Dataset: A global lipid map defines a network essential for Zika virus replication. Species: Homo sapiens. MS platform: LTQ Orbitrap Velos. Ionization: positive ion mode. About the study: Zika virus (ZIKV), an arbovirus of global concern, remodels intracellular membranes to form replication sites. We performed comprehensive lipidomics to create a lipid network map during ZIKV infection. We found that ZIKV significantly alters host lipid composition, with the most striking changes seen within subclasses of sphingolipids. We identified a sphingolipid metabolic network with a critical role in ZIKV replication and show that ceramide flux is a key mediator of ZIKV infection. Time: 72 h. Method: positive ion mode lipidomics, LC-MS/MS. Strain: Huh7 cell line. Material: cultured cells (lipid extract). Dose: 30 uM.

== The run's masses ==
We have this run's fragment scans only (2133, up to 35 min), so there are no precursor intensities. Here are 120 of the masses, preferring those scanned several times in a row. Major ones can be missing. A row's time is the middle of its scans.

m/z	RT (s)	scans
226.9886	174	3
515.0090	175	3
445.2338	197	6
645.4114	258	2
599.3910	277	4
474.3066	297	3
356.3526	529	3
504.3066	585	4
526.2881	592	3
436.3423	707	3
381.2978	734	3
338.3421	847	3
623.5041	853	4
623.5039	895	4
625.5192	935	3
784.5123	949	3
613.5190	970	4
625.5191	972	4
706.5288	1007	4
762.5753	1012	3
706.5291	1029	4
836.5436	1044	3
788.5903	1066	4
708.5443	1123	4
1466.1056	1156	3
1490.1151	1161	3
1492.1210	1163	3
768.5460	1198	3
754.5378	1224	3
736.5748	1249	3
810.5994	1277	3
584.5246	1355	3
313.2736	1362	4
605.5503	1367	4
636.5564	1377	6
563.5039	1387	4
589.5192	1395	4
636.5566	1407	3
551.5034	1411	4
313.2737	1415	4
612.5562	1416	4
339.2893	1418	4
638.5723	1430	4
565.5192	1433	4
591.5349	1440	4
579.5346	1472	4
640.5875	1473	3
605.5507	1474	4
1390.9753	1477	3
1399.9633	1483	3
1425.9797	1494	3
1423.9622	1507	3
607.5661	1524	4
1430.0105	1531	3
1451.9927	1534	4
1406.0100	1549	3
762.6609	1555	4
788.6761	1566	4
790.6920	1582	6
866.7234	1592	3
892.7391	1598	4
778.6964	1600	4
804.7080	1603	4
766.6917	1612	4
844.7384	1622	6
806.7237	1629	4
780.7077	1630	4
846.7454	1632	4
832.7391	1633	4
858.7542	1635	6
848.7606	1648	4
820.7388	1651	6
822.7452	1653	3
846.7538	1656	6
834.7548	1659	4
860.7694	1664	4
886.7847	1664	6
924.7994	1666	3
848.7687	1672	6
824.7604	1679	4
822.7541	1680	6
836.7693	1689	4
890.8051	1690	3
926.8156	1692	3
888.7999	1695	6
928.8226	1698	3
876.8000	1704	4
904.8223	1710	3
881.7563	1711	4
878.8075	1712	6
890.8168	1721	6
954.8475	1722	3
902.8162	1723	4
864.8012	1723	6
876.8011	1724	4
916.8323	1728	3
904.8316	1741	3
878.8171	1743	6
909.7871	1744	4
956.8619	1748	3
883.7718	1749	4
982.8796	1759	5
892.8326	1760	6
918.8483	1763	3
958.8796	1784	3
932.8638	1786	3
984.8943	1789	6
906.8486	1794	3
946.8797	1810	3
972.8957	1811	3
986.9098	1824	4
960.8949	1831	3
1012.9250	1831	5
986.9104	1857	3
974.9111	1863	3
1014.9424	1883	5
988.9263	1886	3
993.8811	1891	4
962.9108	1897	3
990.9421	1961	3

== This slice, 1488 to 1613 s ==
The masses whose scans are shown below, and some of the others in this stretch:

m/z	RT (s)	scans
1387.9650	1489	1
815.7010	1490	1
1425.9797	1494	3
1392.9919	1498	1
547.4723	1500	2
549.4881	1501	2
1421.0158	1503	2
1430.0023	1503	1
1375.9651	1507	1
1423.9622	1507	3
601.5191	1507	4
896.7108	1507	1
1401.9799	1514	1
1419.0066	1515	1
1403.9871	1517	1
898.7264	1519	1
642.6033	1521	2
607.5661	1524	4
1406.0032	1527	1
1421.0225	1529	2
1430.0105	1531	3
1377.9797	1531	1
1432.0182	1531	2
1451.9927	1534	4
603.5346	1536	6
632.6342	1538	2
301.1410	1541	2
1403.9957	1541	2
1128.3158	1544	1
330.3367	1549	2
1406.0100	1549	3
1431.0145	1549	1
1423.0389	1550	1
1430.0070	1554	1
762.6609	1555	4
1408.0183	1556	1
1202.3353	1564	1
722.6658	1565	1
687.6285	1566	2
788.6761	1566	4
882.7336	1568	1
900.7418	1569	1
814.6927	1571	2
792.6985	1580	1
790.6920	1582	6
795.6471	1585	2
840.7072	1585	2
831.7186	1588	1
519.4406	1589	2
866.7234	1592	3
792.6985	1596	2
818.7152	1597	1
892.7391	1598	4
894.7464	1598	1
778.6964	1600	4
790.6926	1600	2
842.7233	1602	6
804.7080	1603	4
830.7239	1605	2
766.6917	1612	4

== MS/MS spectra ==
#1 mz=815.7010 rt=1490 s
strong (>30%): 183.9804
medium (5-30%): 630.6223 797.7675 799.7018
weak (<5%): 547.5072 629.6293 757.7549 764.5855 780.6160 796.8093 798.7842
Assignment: Best ion formula, uncertain: C47H96N2O6P+.

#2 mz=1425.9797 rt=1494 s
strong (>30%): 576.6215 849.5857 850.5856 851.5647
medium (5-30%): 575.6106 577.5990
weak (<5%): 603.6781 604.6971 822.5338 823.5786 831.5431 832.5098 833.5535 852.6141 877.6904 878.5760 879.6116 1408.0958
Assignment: Best ion formula, uncertain: C77H144NaO17P2+. This scan alone may not settle the call. Much of the strong signal is not assigned to this ion.

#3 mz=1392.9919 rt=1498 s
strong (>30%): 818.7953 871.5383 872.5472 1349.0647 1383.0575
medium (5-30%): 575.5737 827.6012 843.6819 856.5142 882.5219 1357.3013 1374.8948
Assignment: Best ion formula, uncertain: C75H144NO17P2+. This scan alone may not settle the call.

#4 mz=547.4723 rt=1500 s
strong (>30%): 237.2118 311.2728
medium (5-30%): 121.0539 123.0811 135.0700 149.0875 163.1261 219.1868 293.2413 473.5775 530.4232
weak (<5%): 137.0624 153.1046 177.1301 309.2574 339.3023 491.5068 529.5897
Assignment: Composition C35H63O4+; not identified further. This scan alone may not settle the call. Much of the strong signal is not assigned to this ion.

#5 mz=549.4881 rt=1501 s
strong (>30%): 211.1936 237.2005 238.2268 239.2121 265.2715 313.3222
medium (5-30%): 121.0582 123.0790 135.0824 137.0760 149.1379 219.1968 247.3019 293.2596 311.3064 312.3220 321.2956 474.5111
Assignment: Best ion formula, uncertain: C35H65O4+. Much of the strong signal is not assigned to this ion.

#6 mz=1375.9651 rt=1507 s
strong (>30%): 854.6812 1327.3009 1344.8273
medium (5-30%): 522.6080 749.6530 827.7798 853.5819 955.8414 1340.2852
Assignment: Best ion formula, uncertain: C75H141O17P2+. Another ion of the same compound would help confirm this.

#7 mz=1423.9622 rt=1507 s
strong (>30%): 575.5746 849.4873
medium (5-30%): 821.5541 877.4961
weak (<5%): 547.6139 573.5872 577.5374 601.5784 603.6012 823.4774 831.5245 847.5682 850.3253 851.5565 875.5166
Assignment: Best ion formula, uncertain: C77H142NaO17P2+. This scan alone may not settle the call. Much of the strong signal is not assigned to this ion.

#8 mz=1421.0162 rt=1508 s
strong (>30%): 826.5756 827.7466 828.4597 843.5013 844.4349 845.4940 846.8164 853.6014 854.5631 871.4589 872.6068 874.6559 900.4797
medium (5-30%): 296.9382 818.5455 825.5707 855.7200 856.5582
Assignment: Best ion formula, uncertain: C77H146NO17P2+. What was isolated is the M+2 isotope of that ion.

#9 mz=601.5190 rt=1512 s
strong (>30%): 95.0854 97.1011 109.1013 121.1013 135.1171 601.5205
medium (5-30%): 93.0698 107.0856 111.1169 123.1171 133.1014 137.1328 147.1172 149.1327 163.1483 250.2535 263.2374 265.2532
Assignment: C39H69O4+; most likely C39H70O5 as [M+H-H2O]+. No structure assigned.
Peak assignments: 601.5205 precursor | 265.2532 C18H33O+ | 263.2374 C18H31O+ | 163.1483 C12H19+ | 149.1327 C11H17+ | 147.1172 C11H15+ | 137.1328 C10H17+ | 135.1171 C10H15+ | 133.1014 C10H13+ | 123.1171 C9H15+ | 121.1013 C9H13+ | 111.1169 C8H15+ | 109.1013 C8H13+ | 107.0856 C8H11+ | 97.1011 C7H13+ | 95.0854 C7H11+ | 93.0698 C7H9+

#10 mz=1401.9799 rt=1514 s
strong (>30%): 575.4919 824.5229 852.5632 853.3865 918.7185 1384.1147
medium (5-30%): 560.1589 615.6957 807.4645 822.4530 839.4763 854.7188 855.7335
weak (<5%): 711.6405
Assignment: Best ion formula, uncertain: C77H143O17P2+. Another ion of the same compound would help confirm this. Much of the strong signal is not assigned to this ion.

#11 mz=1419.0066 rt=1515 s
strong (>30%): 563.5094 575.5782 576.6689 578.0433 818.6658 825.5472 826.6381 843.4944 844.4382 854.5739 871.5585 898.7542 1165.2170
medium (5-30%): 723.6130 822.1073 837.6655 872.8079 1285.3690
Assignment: Best ion formula, uncertain: C77H146NO17P2+. This scan alone may not settle the call.

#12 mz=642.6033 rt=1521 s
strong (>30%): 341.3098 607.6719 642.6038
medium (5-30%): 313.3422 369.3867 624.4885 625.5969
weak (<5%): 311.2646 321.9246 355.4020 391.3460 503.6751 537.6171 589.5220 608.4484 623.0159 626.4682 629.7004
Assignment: Best ion formula, uncertain: C39H80NO5+. Much of the strong signal is not assigned to this ion.

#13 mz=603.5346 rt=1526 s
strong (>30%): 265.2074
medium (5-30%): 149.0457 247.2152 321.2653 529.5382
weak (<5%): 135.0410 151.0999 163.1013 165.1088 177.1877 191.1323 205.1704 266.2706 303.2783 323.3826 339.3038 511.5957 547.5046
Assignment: Best ion formula, uncertain: C39H71O4+. Much of the strong signal is not assigned to this ion.

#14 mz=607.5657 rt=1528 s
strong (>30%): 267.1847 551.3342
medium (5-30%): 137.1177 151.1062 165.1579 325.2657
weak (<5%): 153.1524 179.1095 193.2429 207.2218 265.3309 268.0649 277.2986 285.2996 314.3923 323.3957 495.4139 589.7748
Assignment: Composition C39H75O4+; not identified further. This scan alone may not settle the call.

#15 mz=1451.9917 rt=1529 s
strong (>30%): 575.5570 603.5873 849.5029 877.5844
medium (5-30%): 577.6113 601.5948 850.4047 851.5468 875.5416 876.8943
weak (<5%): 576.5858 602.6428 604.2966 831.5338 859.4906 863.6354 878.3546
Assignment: Best ion formula, uncertain: C79H146NaO17P2+. This scan alone may not settle the call. Much of the strong signal is not assigned to this ion.

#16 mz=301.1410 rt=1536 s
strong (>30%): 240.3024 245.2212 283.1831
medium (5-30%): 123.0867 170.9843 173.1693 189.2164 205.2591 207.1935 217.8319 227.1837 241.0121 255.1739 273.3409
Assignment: Best ion formula, uncertain: C16H22NaO4+. This scan alone may not settle the call. Much of the strong signal is not assigned to this ion.

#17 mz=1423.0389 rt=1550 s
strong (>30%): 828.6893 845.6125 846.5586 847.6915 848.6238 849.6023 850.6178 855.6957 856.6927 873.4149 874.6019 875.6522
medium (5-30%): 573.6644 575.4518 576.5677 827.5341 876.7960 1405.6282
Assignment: Best ion formula, uncertain: C77H150NO17P2+. Much of the strong signal is not assigned to this ion.

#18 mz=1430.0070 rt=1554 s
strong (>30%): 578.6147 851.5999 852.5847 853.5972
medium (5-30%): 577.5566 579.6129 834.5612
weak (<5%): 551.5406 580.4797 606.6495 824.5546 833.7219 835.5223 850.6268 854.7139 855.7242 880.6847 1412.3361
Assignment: Best ion formula, uncertain: C79H147O17P2+. Another ion of the same compound would help confirm this. Much of the strong signal is not assigned to this ion.

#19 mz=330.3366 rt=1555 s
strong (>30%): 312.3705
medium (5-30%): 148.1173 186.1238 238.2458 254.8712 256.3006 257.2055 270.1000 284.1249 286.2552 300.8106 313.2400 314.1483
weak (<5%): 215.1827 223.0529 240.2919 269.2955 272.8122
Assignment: Best ion formula, uncertain: C20H44NO2+. Much of the strong signal is not assigned to this ion.

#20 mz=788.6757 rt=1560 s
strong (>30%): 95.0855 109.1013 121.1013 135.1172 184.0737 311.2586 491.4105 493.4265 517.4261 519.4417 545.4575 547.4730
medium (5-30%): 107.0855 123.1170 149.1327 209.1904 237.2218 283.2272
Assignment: Lipid: TG 46:4 (C49H86O6, [M+NH4]+).
Peak assignments: 547.4730 C35H63O4+ | 545.4575 C35H61O4+ | 519.4417 C33H59O4+ | 517.4261 C33H57O4+ | 493.4265 C31H57O4+ | 491.4105 C31H55O4+ | 311.2586 C19H35O3+ | 283.2272 C17H31O3+ | 237.2218 C16H29O+ | 209.1904 C14H25O+ | 149.1327 C11H17+ | 135.1172 C10H15+ | 123.1170 C9H15+ | 121.1013 C9H13+ | 109.1013 C8H13+ | 107.0855 C8H11+ | 95.0855 C7H11+

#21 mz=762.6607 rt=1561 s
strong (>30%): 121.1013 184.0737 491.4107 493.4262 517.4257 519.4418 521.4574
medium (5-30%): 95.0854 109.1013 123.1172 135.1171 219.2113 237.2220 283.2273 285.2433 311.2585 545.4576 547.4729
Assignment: triacylglycerol; TG 44:3; C47H84O6; [M+NH4]+. Only the total of carbons and double bonds is known.
Peak assignments: 547.4729 C35H63O4+ | 545.4576 C35H61O4+ | 521.4574 C33H61O4+ | 519.4418 C33H59O4+ | 517.4257 C33H57O4+ | 493.4262 C31H57O4+ | 491.4107 C31H55O4+ | 311.2585 C19H35O3+ | 285.2433 C17H33O3+ | 283.2273 C17H31O3+ | 237.2220 C16H29O+ | 219.2113 C16H27+ | 135.1171 C10H15+ | 123.1172 C9H15+ | 121.1013 C9H13+ | 109.1013 C8H13+ | 95.0854 C7H11+

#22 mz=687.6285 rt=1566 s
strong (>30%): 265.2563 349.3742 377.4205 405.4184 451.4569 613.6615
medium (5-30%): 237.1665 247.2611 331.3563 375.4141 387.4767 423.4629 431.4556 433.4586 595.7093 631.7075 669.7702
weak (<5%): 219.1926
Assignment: Best ion formula, uncertain: C45H83O4+. Much of the strong signal is not assigned to this ion.

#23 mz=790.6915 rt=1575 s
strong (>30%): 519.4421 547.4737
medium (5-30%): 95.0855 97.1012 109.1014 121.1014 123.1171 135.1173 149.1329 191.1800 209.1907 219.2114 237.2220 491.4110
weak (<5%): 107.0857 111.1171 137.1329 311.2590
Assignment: triacylglycerol; TG 46:3; C49H88O6; [M+NH4]+. Only the total of carbons and double bonds is known.
Peak assignments: 547.4737 C35H63O4+ | 519.4421 C33H59O4+ | 491.4110 C31H55O4+ | 311.2590 C19H35O3+ | 237.2220 C16H29O+ | 219.2114 C16H27+ | 209.1907 C14H25O+ | 191.1800 C14H23+ | 149.1329 C11H17+ | 137.1329 C10H17+ | 135.1173 C10H15+ | 123.1171 C9H15+ | 121.1014 C9H13+ | 109.1014 C8H13+ | 97.1012 C7H13+ | 95.0855 C7H11+

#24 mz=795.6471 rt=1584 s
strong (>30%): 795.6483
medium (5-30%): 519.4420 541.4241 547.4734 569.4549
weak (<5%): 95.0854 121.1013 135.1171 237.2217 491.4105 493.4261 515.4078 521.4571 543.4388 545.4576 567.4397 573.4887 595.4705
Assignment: Comes out with scan 23, and the two masses fit one molecule, C49H88O6, as [M+NH4]+ there and [M+Na]+ here. So this ion is probably C49H88NaO6+.
Peak assignments: 795.6483 precursor | 595.4705 C37H64NaO4+ | 567.4397 C35H60NaO4+ | 547.4734 C35H63O4+ | 543.4388 C33H60NaO4+ | 519.4420 C33H59O4+ | 493.4261 C31H57O4+ | 491.4105 C31H55O4+ | 237.2217 C16H29O+ | 135.1171 C10H15+ | 121.1013 C9H13+ | 95.0854 C7H11+

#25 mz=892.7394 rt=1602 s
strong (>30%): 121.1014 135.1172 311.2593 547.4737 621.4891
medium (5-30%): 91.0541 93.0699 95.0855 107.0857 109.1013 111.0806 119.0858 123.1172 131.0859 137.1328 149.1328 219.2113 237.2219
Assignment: [M+NH4]+ of TG 54:8, C57H94O6 (rule-based lipid annotation). Only the total of carbons and double bonds is known.
Peak assignments: 621.4891 C41H65O4+ | 547.4737 C35H63O4+ | 311.2593 C19H35O3+ | 237.2219 C16H29O+ | 219.2113 C16H27+ | 149.1328 C11H17+ | 137.1328 C10H17+ | 135.1172 C10H15+ | 131.0859 C10H11+ | 123.1172 C9H15+ | 121.1014 C9H13+ | 119.0858 C9H11+ | 111.0806 C7H11O+ | 109.1013 C8H13+ | 107.0857 C8H11+ | 95.0855 C7H11+ | 93.0699 C7H9+ | 91.0541 C7H7+

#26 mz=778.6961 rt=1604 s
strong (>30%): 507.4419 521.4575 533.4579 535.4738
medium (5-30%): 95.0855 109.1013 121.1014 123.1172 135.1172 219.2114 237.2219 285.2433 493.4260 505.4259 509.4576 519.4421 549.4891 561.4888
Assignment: [M+NH4]+ of TG 45:2, C48H88O6 (rule-based lipid annotation). Sum composition; the individual chains are not resolved.
Peak assignments: 561.4888 C36H65O4+ | 549.4891 C35H65O4+ | 535.4738 C34H63O4+ | 533.4579 C34H61O4+ | 521.4575 C33H61O4+ | 519.4421 C33H59O4+ | 509.4576 C32H61O4+ | 507.4419 C32H59O4+ | 505.4259 C32H57O4+ | 493.4260 C31H57O4+ | 285.2433 C17H33O3+ | 237.2219 C16H29O+ | 219.2114 C16H27+ | 135.1172 C10H15+ | 123.1172 C9H15+ | 121.1014 C9H13+ | 109.1013 C8H13+ | 95.0855 C7H11+

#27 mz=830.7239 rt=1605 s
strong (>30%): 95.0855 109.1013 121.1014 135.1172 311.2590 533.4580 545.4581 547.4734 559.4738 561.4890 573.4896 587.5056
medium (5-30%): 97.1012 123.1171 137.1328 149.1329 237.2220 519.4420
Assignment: triacylglycerol; TG 49:4; C52H92O6; [M+NH4]+.
Peak assignments: 587.5056 C38H67O4+ | 573.4896 C37H65O4+ | 561.4890 C36H65O4+ | 559.4738 C36H63O4+ | 547.4734 C35H63O4+ | 545.4581 C35H61O4+ | 533.4580 C34H61O4+ | 519.4420 C33H59O4+ | 311.2590 C19H35O3+ | 237.2220 C16H29O+ | 149.1329 C11H17+ | 137.1328 C10H17+ | 135.1172 C10H15+ | 123.1171 C9H15+ | 121.1014 C9H13+ | 109.1013 C8H13+ | 97.1012 C7H13+ | 95.0855 C7H11+

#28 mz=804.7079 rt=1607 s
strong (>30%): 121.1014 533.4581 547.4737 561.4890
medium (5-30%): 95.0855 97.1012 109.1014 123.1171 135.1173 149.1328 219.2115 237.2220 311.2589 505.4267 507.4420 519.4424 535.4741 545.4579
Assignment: triacylglycerol; TG 47:3; C50H90O6; [M+NH4]+.
Peak assignments: 561.4890 C36H65O4+ | 547.4737 C35H63O4+ | 545.4579 C35H61O4+ | 535.4741 C34H63O4+ | 533.4581 C34H61O4+ | 519.4424 C33H59O4+ | 507.4420 C32H59O4+ | 505.4267 C32H57O4+ | 311.2589 C19H35O3+ | 237.2220 C16H29O+ | 219.2115 C16H27+ | 149.1328 C11H17+ | 135.1173 C10H15+ | 123.1171 C9H15+ | 121.1014 C9H13+ | 109.1014 C8H13+ | 97.1012 C7H13+ | 95.0855 C7H11+

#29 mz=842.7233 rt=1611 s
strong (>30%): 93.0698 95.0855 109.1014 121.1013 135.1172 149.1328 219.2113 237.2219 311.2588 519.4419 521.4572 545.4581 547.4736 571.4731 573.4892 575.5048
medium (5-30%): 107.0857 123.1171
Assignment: [M+NH4]+ of TG 50:5, C53H92O6 (rule-based lipid annotation).
Peak assignments: 575.5048 C37H67O4+ | 573.4892 C37H65O4+ | 571.4731 C37H63O4+ | 547.4736 C35H63O4+ | 545.4581 C35H61O4+ | 521.4572 C33H61O4+ | 519.4419 C33H59O4+ | 311.2588 C19H35O3+ | 237.2219 C16H29O+ | 219.2113 C16H27+ | 149.1328 C11H17+ | 135.1172 C10H15+ | 123.1171 C9H15+ | 121.1013 C9H13+ | 109.1014 C8H13+ | 107.0857 C8H11+ | 95.0855 C7H11+ | 93.0698 C7H9+

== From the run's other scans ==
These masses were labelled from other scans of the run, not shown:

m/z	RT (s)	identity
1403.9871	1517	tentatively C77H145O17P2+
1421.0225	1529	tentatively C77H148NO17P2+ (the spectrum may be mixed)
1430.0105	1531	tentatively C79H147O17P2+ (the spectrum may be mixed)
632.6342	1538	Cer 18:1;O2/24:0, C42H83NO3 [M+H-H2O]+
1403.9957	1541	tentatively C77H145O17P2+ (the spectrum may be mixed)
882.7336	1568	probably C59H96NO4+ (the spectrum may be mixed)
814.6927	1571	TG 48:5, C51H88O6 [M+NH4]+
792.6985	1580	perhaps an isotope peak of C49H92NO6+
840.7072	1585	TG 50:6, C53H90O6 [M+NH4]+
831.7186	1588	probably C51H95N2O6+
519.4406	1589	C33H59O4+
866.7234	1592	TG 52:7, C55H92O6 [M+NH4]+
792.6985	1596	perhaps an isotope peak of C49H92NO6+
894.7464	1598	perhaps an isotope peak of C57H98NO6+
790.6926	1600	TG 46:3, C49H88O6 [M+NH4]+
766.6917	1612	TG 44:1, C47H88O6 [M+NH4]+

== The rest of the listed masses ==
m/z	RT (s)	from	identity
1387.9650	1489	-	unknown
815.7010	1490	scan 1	tentatively C47H96N2O6P+
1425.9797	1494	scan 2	tentatively C77H144NaO17P2+ (the spectrum may be mixed)
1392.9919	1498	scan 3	tentatively C75H144NO17P2+
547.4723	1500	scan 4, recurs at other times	probably C35H63O4+ (the spectrum may be mixed) (perhaps background, or a peak's tail)
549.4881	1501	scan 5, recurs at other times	tentatively C35H65O4+ (the spectrum may be mixed) (perhaps background, or a peak's tail)
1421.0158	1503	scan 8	perhaps an isotope peak of C77H146NO17P2+
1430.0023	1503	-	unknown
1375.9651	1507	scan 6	tentatively C75H141O17P2+
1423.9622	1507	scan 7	tentatively C77H142NaO17P2+ (the spectrum may be mixed)
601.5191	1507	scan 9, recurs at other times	probably C39H70O5 [M+H-H2O]+ (perhaps background, or a peak's tail)
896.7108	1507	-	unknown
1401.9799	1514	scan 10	tentatively C77H143O17P2+ (the spectrum may be mixed)
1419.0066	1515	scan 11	tentatively C77H146NO17P2+
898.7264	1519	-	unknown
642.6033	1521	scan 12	tentatively C39H80NO5+ (the spectrum may be mixed)
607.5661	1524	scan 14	probably C39H75O4+
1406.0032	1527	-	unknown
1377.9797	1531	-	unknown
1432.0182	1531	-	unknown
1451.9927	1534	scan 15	tentatively C79H146NaO17P2+ (the spectrum may be mixed)
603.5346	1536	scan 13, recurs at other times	tentatively C39H71O4+ (the spectrum may be mixed) (perhaps background, or a peak's tail)
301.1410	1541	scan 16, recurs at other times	tentatively C16H22NaO4+ (the spectrum may be mixed) (perhaps background, or a peak's tail)
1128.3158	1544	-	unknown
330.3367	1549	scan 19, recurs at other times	tentatively C20H44NO2+ (the spectrum may be mixed) (perhaps background, or a peak's tail)
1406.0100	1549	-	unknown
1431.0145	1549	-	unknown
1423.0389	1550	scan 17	tentatively C77H150NO17P2+ (the spectrum may be mixed)
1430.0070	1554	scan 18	tentatively C79H147O17P2+ (the spectrum may be mixed)
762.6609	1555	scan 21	TG 44:3, C47H84O6 [M+NH4]+
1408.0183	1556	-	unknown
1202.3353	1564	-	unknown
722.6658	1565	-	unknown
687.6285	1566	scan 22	tentatively C45H83O4+ (the spectrum may be mixed)
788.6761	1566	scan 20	TG 46:4, C49H86O6 [M+NH4]+
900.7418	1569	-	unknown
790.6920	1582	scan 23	TG 46:3, C49H88O6 [M+NH4]+
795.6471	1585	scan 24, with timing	probably [M+Na]+ of the molecule that gives 790.6920 (TG 46:3)
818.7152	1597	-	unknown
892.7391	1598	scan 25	TG 54:8, C57H94O6 [M+NH4]+
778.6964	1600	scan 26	TG 45:2, C48H88O6 [M+NH4]+
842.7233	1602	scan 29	TG 50:5, C53H92O6 [M+NH4]+
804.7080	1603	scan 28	TG 47:3, C50H90O6 [M+NH4]+
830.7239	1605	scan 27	TG 49:4, C52H92O6 [M+NH4]+

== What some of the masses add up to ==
- At 1582 s, 2 masses probably come from one molecule, TG 46:3 (C49H88O6): 790.6920 [M+NH4]+ and 795.6471 [M+Na]+.